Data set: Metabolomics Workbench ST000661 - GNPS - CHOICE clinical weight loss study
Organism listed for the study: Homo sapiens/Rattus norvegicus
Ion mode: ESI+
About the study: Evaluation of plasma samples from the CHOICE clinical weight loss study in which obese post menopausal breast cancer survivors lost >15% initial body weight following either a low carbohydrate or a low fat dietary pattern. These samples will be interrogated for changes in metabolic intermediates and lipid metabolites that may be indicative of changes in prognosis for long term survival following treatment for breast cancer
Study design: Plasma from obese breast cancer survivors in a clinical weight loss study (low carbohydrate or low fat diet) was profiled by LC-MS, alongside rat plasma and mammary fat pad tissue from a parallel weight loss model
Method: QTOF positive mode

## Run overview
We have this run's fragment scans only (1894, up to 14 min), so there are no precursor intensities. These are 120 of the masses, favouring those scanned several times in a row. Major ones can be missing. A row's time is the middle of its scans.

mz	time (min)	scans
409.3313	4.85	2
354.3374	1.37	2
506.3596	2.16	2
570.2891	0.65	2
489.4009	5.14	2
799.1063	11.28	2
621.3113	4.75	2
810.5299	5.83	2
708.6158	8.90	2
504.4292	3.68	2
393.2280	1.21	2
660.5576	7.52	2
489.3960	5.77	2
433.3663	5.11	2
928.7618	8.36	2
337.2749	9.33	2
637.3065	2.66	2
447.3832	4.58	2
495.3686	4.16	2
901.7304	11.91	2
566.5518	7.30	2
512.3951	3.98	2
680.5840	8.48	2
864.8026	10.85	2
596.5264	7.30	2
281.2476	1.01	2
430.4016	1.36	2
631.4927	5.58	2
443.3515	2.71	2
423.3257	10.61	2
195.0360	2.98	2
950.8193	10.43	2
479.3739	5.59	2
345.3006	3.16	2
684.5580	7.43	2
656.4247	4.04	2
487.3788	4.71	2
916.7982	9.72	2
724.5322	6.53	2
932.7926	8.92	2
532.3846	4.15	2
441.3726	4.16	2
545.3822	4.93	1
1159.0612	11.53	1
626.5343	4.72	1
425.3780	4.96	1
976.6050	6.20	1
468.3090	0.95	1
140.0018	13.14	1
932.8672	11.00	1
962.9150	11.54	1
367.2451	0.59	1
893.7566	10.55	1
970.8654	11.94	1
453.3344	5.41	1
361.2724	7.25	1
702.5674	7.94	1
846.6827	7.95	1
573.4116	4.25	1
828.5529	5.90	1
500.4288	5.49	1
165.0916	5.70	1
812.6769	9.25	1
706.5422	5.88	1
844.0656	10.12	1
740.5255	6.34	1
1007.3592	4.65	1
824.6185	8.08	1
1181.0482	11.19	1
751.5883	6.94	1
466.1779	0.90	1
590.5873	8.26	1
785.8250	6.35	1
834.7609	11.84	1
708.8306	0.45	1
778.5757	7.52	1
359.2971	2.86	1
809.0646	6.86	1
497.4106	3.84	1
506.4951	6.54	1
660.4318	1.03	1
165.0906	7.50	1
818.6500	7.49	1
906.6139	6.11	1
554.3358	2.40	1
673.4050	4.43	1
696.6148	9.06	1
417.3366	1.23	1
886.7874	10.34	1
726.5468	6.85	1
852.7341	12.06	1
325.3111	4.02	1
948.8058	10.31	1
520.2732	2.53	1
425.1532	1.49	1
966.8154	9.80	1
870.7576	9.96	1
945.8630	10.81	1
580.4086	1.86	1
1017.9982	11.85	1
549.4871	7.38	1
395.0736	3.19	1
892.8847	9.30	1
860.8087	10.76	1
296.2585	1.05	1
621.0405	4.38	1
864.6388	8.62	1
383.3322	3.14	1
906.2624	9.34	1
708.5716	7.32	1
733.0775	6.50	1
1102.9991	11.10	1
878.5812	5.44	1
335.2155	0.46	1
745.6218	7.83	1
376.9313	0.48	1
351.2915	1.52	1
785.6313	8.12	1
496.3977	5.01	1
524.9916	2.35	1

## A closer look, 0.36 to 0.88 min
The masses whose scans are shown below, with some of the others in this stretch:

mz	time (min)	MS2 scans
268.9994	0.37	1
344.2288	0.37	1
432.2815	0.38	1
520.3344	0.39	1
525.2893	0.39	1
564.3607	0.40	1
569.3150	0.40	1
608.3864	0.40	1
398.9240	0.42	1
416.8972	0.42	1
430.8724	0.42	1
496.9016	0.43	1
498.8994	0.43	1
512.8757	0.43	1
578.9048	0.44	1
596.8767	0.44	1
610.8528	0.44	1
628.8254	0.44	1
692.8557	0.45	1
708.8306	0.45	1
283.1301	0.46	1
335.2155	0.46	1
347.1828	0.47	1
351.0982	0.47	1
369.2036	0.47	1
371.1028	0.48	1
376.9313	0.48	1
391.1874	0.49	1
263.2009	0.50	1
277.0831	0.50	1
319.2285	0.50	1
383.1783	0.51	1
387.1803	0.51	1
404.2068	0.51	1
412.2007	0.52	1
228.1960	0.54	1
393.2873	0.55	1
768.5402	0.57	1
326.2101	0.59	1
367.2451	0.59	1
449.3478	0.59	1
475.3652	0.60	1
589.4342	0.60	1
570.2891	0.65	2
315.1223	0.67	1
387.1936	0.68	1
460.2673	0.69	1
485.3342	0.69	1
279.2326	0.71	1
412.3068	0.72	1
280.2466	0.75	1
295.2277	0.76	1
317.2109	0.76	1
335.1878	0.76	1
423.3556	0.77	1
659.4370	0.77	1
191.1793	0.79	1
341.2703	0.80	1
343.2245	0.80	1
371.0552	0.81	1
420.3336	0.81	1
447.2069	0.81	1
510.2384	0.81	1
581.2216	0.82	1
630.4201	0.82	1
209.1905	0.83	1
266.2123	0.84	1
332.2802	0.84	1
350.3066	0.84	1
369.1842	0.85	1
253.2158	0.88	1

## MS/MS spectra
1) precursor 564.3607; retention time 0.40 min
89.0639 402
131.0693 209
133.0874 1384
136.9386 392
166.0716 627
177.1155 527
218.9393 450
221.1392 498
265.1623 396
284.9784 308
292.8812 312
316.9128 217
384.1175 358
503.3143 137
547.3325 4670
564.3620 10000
C24H50O13, seen as [M+NH4]+; assigned to dodecaethylene glycol, OCCOCCOCCOCCOCCOCCOCCOCCOCCOCCOCCOCCO. This scan alone may not settle the call. (p = 0.91).
Peaks:
- 166.0716: C5H12NO5+
- 177.1155: C11H15NO+•
- 221.1392: C10H21O5+ (piece *CCOCCOCCOCCOCCO)
- 547.3325: C24H51O13+
- 564.3620: C24H54NO13+ precursor
Candidates for C24H50O13 [M+NH4]+, with the chance of each:
- dodecaethylene glycol, OCCOCCOCCOCCOCCOCCOCCOCCOCCOCCOCCOCCO (0.91)
- other (0.09)

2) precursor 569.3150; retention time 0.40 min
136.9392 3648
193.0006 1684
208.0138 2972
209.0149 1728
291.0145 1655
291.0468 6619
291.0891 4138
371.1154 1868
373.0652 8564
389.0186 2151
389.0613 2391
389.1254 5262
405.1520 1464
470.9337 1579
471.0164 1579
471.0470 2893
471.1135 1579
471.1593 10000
Elutes with scan 1, and the two masses fit one molecule, C24H50O13, as [M+NH4]+ there and [M+Na]+ here. So this ion is probably C24H50NaO13+.

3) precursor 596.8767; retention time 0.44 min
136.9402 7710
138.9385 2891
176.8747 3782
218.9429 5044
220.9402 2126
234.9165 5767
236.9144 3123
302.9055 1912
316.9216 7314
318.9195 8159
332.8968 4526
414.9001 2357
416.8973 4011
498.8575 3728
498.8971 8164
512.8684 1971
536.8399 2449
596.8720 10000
Reads as inorganic or metal-containing ion. (p = 0.80)

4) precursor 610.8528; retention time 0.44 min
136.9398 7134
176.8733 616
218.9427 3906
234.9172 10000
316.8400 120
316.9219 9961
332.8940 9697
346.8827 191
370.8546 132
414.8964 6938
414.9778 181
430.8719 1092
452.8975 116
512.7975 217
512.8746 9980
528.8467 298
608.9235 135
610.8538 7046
Reads as inorganic or metal-containing ion. (p = 0.80)

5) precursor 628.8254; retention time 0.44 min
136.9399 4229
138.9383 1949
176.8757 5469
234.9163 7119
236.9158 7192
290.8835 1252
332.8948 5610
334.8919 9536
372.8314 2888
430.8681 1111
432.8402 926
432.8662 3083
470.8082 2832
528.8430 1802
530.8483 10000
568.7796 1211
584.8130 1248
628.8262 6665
Reads as inorganic or metal-containing ion. (p = 0.80)

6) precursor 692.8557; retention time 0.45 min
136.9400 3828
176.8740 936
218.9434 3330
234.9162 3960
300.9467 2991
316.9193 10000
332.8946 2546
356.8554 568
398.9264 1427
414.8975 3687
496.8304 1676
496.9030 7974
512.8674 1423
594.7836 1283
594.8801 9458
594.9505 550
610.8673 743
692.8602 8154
Reads as inorganic or metal-containing ion. (p = 0.80)

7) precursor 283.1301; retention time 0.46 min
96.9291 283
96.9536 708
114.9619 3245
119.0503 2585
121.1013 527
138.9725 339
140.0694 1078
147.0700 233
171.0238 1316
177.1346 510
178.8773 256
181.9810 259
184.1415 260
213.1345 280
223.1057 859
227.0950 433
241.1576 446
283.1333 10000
Small ions: 121.1013 C9H13+. No formula scored well. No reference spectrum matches.

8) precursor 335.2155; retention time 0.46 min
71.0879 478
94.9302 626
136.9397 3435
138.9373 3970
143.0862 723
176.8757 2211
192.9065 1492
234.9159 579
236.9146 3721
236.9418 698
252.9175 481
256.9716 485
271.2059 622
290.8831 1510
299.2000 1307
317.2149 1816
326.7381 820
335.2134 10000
Small ions: 143.0862 C11H11+. No formula scored well. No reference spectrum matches.

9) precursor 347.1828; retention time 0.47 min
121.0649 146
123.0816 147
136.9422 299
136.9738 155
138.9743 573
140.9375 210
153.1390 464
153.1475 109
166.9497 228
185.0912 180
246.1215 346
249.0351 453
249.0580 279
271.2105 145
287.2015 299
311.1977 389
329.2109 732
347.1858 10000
Small ions: 153.1390 C9H17N2+, 123.0816 C8H11O+. No formula scored well. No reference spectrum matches.

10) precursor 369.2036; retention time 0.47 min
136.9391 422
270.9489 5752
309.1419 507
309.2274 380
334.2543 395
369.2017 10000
Ion formula C21H30NaO4+; adduct and structure open. This ion alone may not settle the call.

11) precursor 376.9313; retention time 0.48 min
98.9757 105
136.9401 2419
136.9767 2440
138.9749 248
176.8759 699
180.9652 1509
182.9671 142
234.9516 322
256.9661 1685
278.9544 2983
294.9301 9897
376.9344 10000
Reads as inorganic or metal-containing ion. (p = 0.80)

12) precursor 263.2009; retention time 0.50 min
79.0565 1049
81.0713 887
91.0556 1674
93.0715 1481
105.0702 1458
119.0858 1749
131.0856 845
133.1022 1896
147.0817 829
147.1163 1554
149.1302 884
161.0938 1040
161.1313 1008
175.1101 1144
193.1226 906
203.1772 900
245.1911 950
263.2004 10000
Tentatively the lipid FA 17:3;O (C17H28O3, [M+H-H2O]+).

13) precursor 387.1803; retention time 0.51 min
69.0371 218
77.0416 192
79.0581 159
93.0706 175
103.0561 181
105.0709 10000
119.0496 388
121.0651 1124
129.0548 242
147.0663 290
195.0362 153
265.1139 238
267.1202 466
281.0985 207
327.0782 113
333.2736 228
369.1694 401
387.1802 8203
Ion C22H27O6+, likely [M+H]+ of C22H26O6; structure open. (p = 0.90).
Peaks:
- 105.0709: C8H9+
- 121.0651: C8H9O+
- 369.1694: C22H25O5+
- 387.1802: C22H27O6+ precursor
Candidates for C22H26O6 [M+H]+, with the chance of each:
- Cc1ccc(C2OC3COC(c4ccc(C)cc4)OC3C(C(O)CO)O2)cc1 (0.51)
- Cc1ccc(C2OCC(C3OC(c4ccc(C)cc4)OC3C(O)CO)O2)cc1 (0.05)
- Cc1ccc(C2OCC(C(O)C(O)C3COC(c4ccc(C)cc4)O3)O2)cc1 (0.04)
- other (0.40)

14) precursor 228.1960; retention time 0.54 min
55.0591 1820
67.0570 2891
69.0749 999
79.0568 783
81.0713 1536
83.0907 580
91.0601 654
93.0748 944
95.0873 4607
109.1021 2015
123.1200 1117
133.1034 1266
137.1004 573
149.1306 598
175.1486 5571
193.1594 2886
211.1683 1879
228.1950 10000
Ion formula C13H26NO2+; adduct and structure open.

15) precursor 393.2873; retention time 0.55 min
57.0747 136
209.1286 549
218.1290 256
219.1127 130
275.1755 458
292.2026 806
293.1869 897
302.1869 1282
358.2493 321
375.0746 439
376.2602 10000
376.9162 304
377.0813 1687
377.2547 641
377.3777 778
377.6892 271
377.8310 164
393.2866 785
Ion formula C21H37N4O3+; adduct and structure open. (p = 0.97).
Peaks:
- 209.1286: C11H17N2O2+
- 275.1755: C16H23N2O2+
- 292.2026: C16H26N3O2+
- 293.1869: C16H25N2O3+
- 302.1869: C19H26O3+•
- 376.2602: C21H34N3O3+
- 377.2547: C20H33N4O3+
- 393.2866: C21H37N4O3+ precursor

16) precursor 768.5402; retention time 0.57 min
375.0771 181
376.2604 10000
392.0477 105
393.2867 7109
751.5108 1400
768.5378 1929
Tentatively CC(C)(C)C(=O)Nc1cc(NC(=O)C(C)(C)C)cc(NC(=O)C(C)(C)C)c1 (C21H33N3O3, [2M+NH4]+). This ion alone may not settle the call. (p = 0.61).
Peaks:
- 376.2604: C21H34N3O3+
- 393.2867: C21H37N4O3+
- 751.5108: C42H67N6O6+
- 768.5378: C42H70N7O6+ precursor

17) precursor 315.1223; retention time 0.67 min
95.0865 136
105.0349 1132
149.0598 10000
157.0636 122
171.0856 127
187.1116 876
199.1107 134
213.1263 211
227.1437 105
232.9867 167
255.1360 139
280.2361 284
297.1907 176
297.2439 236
Tentatively Diethylene glycol dibenzoate, O=C(OCCOCCOC(=O)c1ccccc1)c1ccccc1 (C18H18O5, [M+H]+). This scan alone may not settle the call. (p = 0.59).
Peaks:
- 149.0598: C9H9O2+
- 187.1116: C13H15O+
Candidates for C18H18O5 [M+H]+, with the chance of each:
- Diethylene glycol dibenzoate, O=C(OCCOCCOC(=O)c1ccccc1)c1ccccc1 (0.59)
- other (0.41)

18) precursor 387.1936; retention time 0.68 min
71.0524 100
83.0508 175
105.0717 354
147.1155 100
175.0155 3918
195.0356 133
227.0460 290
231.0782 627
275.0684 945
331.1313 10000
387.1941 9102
Precursor loses C4H8 to 331.1313. Tentative formulas, best first: C19H32O6P+, score 0.53; C24H28NaO3+, score 0.11. If C19H32O6P+: peaks explained: 331.1313 C15H24O6P+, 275.0684 C11H16O6P+, 231.0782 C10H16O4P+, 175.0155 C6H8O4P+. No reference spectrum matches.

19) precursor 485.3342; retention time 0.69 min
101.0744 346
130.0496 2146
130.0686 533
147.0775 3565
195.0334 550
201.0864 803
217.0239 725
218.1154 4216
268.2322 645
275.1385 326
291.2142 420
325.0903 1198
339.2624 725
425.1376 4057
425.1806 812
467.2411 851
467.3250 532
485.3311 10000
Best ion formula, uncertain: C24H45N4O6+. (p = 0.55).
Peaks:
- 130.0496: C5H8NO3+
- 147.0775: C5H11N2O3+
- 201.0864: C8H13N2O4+
- 339.2624: C14H35N4O5+
- 467.3250: C24H43N4O5+
- 485.3311: C24H45N4O6+ precursor
Candidates for C24H44N4O6 [M+H]+, with the chance of each:
- CCCCCCCCCCCCCC(=O)NCC(=O)NC(C)C(=O)NC(CCC(N)=O)C(=O)O (0.23)
- CCCCCCCCCCCCCC(=O)NC(C)C(=O)NCC(=O)NC(CCC(N)=O)C(=O)O (0.05)
- CC(C)CCCCCCCCCC(=O)NC(C)C(=O)NC(C)C(=O)NC(CCC(N)=O)C(=O)O (in silico) (0.03)
- other (0.69)

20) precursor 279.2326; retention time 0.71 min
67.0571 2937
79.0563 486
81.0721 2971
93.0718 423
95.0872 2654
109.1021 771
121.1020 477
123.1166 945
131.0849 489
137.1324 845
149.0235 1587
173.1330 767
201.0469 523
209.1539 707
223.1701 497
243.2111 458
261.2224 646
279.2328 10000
Ion formula C18H31O2+; adduct and structure open. This scan alone may not settle the call.

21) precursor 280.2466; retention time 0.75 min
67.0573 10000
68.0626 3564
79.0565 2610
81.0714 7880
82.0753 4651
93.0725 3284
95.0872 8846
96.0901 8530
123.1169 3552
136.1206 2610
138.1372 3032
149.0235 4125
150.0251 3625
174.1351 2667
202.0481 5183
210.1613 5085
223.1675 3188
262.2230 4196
No formula scored well. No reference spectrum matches.

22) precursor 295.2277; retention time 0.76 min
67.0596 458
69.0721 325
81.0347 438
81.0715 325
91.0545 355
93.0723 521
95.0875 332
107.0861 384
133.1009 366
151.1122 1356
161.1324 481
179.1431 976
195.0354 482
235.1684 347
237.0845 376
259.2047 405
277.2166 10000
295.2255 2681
C18H30O3, [M+H]+: FA 18:3;O or an isomer (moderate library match).
Peaks:
- 91.0545: C7H7+
- 107.0861: C8H11+
- 133.1009: C10H13+
- 151.1122: C10H15O+
- 161.1324: C12H17+
- 179.1431: C12H19O+
- 235.1684: C15H23O2+
- 259.2047: C18H27O+
- 277.2166: C18H29O2+
- 295.2255: C18H31O3+ precursor

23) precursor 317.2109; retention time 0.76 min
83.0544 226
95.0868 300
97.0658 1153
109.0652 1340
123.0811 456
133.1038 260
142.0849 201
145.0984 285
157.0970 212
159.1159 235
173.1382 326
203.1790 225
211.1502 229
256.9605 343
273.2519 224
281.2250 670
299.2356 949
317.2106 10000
Elutes with scan 22, and together they fit one molecule, C18H30O3, as [M+H]+ there and [M+Na]+ here. Tentatively the lipid FA 18:3;O (C18H30O3, [M+Na]+). This ion alone may not settle the call. (p = 0.54).
Peaks:
- 95.0868: C7H11+
- 97.0658: C6H9O+
- 109.0652: C7H9O+
- 123.0811: C8H11O+
- 203.1790: C15H23+
- 317.2106: C18H30NaO3+ precursor

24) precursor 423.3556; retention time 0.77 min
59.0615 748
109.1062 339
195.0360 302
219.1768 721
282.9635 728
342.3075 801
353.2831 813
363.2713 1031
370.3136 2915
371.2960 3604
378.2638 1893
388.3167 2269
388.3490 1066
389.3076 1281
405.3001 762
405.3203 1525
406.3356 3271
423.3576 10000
Precursor loses H2O + NH3 to 388.3167. Small ions: 59.0615 C2H7N2+. No formula scored well. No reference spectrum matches.

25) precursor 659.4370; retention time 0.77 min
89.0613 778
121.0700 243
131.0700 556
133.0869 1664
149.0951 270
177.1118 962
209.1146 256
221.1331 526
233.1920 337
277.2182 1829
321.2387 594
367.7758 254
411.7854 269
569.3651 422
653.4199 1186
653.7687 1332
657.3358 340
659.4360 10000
Best ion formula, uncertain: C35H63O11+.

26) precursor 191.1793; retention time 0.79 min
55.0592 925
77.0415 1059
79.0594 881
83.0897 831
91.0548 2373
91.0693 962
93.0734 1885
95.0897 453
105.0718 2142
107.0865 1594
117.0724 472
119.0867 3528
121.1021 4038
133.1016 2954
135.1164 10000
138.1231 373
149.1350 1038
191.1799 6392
Ion formula C14H23+; adduct and structure open. This scan alone may not settle the call. (p = 0.97).
Peaks:
- 91.0548: C7H7+
- 107.0865: C8H11+
- 119.0867: C9H11+
- 121.1021: C9H13+
- 133.1016: C10H13+
- 135.1164: C10H15+
- 191.1799: C14H23+ precursor

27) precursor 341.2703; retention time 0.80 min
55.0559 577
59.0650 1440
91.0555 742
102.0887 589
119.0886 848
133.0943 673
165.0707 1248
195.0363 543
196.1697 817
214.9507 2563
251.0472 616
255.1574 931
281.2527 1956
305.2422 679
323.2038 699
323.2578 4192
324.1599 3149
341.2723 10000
Precursor loses H2O to 323.2578. Small ions: 91.0555 C7H7+. Possible markers: 91.0555 (benzyl or tropylium). No formula scored well. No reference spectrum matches.

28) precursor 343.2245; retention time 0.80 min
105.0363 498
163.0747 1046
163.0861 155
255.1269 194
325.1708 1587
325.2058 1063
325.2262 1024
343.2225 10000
Best ion formula, uncertain: C20H32NaO3+. This scan alone may not settle the call.

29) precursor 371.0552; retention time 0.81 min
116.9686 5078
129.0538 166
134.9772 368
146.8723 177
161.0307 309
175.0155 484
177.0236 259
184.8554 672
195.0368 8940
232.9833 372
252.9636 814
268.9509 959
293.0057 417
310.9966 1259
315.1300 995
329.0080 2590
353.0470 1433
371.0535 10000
Reads as metal adduct ion. (p = 0.78)

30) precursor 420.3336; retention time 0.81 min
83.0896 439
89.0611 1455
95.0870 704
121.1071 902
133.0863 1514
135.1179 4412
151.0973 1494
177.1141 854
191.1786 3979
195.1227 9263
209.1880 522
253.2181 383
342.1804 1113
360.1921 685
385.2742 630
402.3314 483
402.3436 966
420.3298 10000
Ion C22H46NO6+, likely [M+NH4]+ of C22H42O6; structure open. (p = 0.79).
Peaks:
- 135.1179: C10H15+
- 151.0973: C6H15O4+
- 191.1786: C14H23+
- 195.1227: C8H19O5+
- 420.3298: C22H46NO6+ precursor

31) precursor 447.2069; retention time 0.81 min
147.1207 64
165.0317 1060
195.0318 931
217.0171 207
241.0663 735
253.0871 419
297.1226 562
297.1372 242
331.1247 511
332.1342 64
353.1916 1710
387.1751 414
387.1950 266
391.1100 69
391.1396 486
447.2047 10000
Tentative formulas, best first: C22H31N4O4S+, score 0.12. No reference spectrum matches.

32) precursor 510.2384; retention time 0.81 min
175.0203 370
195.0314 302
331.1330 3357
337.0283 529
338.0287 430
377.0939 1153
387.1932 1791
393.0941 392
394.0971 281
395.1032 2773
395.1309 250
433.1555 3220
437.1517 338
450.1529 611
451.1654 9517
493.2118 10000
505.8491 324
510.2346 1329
Ion C22H42NO8P2+, likely [M+NH4]+ of C22H38O8P2; structure open. This scan alone may not settle the call. (p = 0.76).
Peaks:
- 395.1032: C15H25O8P2+
- 433.1555: C19H31O7P2+
- 451.1654: C19H33O8P2+
- 493.2118: C22H39O8P2+
- 510.2346: C22H42NO8P2+ precursor

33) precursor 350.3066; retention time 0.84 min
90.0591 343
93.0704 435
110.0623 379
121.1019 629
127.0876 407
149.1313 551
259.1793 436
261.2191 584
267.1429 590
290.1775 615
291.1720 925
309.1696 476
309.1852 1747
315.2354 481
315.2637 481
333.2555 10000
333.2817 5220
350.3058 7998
Ion formula C22H40NO2+; adduct and structure open.

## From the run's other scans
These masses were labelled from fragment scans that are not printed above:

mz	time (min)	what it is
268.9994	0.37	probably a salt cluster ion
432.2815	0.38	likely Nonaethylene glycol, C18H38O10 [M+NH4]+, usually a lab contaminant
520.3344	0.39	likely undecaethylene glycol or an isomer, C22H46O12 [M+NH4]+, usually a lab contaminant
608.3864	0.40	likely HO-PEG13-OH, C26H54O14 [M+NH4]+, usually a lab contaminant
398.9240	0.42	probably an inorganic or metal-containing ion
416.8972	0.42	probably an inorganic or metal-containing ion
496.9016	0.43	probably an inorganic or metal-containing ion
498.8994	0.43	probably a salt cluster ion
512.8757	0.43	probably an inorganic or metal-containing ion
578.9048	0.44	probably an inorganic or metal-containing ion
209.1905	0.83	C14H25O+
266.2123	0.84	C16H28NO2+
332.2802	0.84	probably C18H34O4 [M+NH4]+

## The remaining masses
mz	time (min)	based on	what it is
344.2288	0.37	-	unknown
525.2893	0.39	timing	probably [M+Na]+ of the molecule that gives 520.3344 (likely undecaethylene glycol or an isomer), usually a lab contaminant
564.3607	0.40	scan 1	likely dodecaethylene glycol, C24H50O13 [M+NH4]+, usually a lab contaminant
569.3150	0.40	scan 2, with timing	probably [M+Na]+ of the molecule that gives 564.3607 (likely dodecaethylene glycol), usually a lab contaminant
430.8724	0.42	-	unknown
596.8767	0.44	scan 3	probably an inorganic or metal-containing ion
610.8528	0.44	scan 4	probably an inorganic or metal-containing ion
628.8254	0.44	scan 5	probably an inorganic or metal-containing ion
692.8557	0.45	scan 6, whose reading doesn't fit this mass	unknown
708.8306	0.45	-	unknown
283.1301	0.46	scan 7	unknown
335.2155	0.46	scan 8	unknown
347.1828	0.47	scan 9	unknown
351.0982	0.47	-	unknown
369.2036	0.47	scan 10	probably C21H30NaO4+
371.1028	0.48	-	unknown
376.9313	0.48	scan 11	probably an inorganic or metal-containing ion
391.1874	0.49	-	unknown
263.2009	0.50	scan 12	tentatively FA 17:3;O, C17H28O3 [M+H-H2O]+
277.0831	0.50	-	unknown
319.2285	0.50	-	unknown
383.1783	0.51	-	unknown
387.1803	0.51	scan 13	probably C22H26O6 [M+H]+
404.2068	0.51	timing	probably [M+NH4]+ of the molecule that gives 387.1803 (C22H26O6)
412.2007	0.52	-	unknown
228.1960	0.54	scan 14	probably C13H26NO2+
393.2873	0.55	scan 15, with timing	probably [M+NH4]+ of the molecule that gives 768.5402 (C21H33N3O3), usually a lab contaminant
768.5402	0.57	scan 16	tentatively CC(C)(C)C(=O)Nc1cc(NC(=O)C(C)(C)C)cc(NC(=O)C(C)(C)C)c1, C21H33N3O3 [2M+NH4]+, usually a lab contaminant
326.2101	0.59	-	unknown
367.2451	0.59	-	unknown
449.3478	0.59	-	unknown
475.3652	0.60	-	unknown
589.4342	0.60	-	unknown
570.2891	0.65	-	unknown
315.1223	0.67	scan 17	tentatively Diethylene glycol dibenzoate, C18H18O5 [M+H]+, usually a lab contaminant
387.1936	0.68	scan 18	unknown
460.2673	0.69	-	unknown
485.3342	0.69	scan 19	tentatively C24H45N4O6+
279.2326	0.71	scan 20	probably C18H31O2+
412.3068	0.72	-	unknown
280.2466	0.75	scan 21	unknown
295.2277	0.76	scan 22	tentatively FA 18:3;O or an isomer, C18H30O3 [M+H]+
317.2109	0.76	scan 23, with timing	probably [M+Na]+ of the molecule that gives 295.2277 (tentatively FA 18:3;O or an isomer)
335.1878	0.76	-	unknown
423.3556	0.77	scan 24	unknown
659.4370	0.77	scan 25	tentatively C35H63O11+
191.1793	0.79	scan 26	probably C14H23+
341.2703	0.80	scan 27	unknown
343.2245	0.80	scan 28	tentatively C20H32NaO3+
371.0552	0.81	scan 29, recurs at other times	probably a metal adduct ion (perhaps background, or a peak's tail)
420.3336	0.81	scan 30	probably C22H42O6 [M+NH4]+
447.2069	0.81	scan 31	unknown
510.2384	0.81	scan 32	probably C22H38O8P2 [M+NH4]+
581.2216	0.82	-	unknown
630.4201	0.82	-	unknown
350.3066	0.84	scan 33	probably C22H40NO2+
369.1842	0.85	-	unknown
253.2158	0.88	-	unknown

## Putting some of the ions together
- At 0.39 min, 2 masses probably come from one molecule, likely undecaethylene glycol or an isomer (C22H46O12), usually a lab contaminant: 520.3344 [M+NH4]+ and 525.2893 [M+Na]+.
- At 0.40 min, 2 masses probably come from one molecule, likely dodecaethylene glycol (C24H50O13), usually a lab contaminant: 564.3607 [M+NH4]+ and 569.3150 [M+Na]+.
- At 0.51 min, 2 masses probably come from one molecule, C22H26O6: 387.1803 [M+H]+ and 404.2068 [M+NH4]+.
- At 0.57 min, 2 masses probably come from one molecule, tentatively CC(C)(C)C(=O)Nc1cc(NC(=O)C(C)(C)C)cc(NC(=O)C(C)(C)C)c1 (C21H33N3O3), usually a lab contaminant: 768.5402 [2M+NH4]+ and 393.2873 [M+NH4]+.
- At 0.76 min, 2 masses probably come from one molecule, tentatively FA 18:3;O or an isomer (C18H30O3): 295.2277 [M+H]+ and 317.2109 [M+Na]+.